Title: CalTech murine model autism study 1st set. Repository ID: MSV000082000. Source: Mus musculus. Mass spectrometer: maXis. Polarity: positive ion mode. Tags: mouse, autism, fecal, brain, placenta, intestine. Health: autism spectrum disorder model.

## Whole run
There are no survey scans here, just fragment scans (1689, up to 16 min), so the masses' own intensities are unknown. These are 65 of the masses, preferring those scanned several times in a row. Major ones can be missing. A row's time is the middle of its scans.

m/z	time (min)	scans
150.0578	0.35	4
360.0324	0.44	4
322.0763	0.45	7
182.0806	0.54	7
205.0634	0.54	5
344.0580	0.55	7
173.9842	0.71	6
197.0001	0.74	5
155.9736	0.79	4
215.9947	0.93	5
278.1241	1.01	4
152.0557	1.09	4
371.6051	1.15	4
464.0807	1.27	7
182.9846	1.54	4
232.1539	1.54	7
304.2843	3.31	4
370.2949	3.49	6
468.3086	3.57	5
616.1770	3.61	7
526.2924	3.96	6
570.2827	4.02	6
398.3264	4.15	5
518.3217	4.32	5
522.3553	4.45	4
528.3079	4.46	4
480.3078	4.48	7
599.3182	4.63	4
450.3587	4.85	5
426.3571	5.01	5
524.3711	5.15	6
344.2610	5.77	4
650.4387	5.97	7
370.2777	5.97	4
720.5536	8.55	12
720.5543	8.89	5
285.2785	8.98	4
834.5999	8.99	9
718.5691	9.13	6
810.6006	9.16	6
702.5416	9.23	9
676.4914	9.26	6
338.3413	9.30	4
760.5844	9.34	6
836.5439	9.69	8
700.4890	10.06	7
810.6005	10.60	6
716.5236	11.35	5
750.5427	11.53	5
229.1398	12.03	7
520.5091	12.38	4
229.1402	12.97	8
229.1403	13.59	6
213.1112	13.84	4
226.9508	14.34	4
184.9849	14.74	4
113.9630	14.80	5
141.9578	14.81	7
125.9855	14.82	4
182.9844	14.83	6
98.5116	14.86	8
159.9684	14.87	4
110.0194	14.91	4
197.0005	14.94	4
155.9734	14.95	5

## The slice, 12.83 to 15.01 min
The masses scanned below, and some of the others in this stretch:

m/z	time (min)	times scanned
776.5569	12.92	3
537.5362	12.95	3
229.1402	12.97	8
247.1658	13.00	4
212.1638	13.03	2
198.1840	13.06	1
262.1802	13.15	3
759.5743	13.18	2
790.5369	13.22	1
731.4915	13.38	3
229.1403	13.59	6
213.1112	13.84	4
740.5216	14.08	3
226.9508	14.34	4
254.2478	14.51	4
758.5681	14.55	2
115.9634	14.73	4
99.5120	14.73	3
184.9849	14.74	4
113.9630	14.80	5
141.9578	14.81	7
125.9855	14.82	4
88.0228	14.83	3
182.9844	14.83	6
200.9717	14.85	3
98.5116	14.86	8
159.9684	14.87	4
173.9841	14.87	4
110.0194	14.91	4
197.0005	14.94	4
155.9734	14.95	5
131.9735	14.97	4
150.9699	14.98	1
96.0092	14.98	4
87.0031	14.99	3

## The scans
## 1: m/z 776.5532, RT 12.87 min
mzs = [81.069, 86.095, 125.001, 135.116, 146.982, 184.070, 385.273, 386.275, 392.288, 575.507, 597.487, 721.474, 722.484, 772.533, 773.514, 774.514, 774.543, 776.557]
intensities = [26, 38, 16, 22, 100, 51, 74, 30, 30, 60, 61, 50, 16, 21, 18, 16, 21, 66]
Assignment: Unassigned.

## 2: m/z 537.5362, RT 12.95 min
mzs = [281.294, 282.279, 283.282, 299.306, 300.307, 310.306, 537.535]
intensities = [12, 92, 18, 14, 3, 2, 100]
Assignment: [M+H]+ of C34H68N2O2; a weak lead is N-[2-(hexadecanoylamino)ethyl]hexadecanamide, CCCCCCCCCCCCCCCC(=O)NCCNC(=O)CCCCCCCCCCCCCCC or something close to it.
Peak assignments:
  537.535: C34H69N2O2+ (precursor)
  299.306: C18H39N2O+
  282.279: C18H36NO+
  281.294: C18H37N2+

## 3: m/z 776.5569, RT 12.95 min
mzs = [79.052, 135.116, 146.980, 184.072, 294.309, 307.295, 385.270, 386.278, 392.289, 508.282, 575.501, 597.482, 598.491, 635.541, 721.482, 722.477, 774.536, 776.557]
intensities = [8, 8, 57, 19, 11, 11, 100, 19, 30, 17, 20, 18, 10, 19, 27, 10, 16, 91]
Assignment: Composition C45H79NO7P+; not identified further.

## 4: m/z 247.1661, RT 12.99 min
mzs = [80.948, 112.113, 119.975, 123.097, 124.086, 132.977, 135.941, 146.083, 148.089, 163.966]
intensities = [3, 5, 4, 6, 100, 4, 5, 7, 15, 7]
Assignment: Ion formula probably C12H19N6+. This scan alone may not settle the call.
Peak assignments:
  124.086: C6H10N3+

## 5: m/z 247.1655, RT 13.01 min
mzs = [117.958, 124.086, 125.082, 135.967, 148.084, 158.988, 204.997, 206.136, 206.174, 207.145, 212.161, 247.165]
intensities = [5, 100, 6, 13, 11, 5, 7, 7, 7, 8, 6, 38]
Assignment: Ion formula probably C12H19N6+. This scan alone may not settle the call.
Peak assignments:
  247.165: C12H19N6+ (precursor)
  125.082: C5H9N4+
  124.086: C6H10N3+

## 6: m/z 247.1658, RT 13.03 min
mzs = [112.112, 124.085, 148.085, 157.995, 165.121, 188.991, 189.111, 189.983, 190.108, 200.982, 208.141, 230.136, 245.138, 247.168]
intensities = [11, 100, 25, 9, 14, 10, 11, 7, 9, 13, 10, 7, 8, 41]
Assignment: Ion formula probably C12H19N6+. This scan alone may not settle the call. Much of the strong signal is not assigned to this ion.

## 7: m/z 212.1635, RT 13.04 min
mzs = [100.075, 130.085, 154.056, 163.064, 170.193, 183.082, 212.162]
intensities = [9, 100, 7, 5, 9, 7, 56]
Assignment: Small ions: 100.075 C5H10NO+. Ranked ion formulas (unconfirmed): C12H22NO2+ 0.22.

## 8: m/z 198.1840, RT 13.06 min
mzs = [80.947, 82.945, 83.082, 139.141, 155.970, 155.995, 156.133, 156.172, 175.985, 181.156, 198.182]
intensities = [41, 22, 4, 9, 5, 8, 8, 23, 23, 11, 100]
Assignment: Mass differences fit NH3 to 181.156, C2H2O to 156.172.

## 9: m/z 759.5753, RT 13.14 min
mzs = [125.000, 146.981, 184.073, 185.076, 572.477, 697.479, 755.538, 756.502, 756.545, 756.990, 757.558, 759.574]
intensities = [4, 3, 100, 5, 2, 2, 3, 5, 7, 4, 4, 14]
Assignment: [M+H]+ of PC 34:2, C42H80NO8P. What was isolated is the M+1 isotope of that ion.

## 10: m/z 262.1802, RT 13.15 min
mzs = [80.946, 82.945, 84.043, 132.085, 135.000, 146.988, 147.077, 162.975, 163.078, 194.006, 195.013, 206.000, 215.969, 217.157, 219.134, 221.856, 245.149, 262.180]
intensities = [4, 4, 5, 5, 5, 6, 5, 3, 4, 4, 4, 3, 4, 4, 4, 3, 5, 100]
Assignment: Ion formula probably C16H24NO2+. This scan alone may not settle the call.

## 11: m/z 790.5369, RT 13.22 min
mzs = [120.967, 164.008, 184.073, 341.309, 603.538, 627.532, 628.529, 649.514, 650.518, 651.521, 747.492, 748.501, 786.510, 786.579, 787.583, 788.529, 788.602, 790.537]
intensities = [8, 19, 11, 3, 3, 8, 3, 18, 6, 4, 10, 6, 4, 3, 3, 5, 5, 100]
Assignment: Composition C43H78NNaO8P+; not identified further.
Peak assignments:
  790.537: C43H78NNaO8P+ (precursor)
  748.501: C41H74NaO8P+•
  747.492: C41H73NaO8P+ loss of C2H5N
  649.514: C41H70NaO4+
  628.529: C40H70NO4+
  164.008: C2H8NNaO4P+
  120.967: C2H2O4P+

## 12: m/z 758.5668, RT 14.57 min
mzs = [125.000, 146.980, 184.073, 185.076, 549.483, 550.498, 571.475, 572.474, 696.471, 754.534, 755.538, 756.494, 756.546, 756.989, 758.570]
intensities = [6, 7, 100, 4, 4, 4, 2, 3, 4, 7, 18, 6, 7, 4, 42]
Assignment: Likely formula C42H80NO8P ([M+H]+, ion C42H81NO8P+).
Peak assignments:
  758.570: C42H81NO8P+ (precursor)
  184.073: C5H15NO4P+
  125.000: C2H6O4P+

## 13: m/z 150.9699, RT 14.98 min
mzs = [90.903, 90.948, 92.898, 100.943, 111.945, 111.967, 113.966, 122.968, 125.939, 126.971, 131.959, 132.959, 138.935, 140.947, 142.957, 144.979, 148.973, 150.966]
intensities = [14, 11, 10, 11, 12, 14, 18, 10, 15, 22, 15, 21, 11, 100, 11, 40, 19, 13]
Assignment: Reads as inorganic or metal-containing ion.

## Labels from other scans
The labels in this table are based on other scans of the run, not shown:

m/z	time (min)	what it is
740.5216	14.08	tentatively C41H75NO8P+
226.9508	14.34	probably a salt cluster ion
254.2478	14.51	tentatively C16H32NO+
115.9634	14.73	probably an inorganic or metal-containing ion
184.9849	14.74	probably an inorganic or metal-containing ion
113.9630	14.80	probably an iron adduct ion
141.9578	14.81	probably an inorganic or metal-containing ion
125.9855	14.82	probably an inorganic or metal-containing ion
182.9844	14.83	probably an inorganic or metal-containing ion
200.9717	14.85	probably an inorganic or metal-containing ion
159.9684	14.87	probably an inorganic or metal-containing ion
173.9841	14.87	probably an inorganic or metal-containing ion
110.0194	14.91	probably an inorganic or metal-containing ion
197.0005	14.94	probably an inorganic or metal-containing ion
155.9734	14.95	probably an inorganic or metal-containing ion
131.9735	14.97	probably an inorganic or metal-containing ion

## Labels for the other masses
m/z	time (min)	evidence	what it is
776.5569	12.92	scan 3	probably C45H79NO7P+
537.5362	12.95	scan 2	tentatively N-[2-(hexadecanoylamino)ethyl]hexadecanamide or an isomer, C34H68N2O2 [M+H]+, usually a lab contaminant
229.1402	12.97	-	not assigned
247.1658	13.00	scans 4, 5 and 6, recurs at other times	tentatively C12H19N6+ (perhaps background, or a peak's tail)
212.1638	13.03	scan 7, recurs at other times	not assigned (perhaps background, or a peak's tail)
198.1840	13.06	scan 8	not assigned
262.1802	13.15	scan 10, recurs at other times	tentatively C16H24NO2+ (perhaps background, or a peak's tail)
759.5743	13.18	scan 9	perhaps an isotope peak of C42H81NO8P+
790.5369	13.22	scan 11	C43H78NNaO8P+
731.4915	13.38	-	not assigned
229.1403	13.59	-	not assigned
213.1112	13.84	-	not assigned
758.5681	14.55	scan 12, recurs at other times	probably C42H80NO8P [M+H]+ (perhaps background, or a peak's tail)
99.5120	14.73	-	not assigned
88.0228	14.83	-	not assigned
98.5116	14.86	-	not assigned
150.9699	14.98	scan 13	probably an inorganic or metal-containing ion
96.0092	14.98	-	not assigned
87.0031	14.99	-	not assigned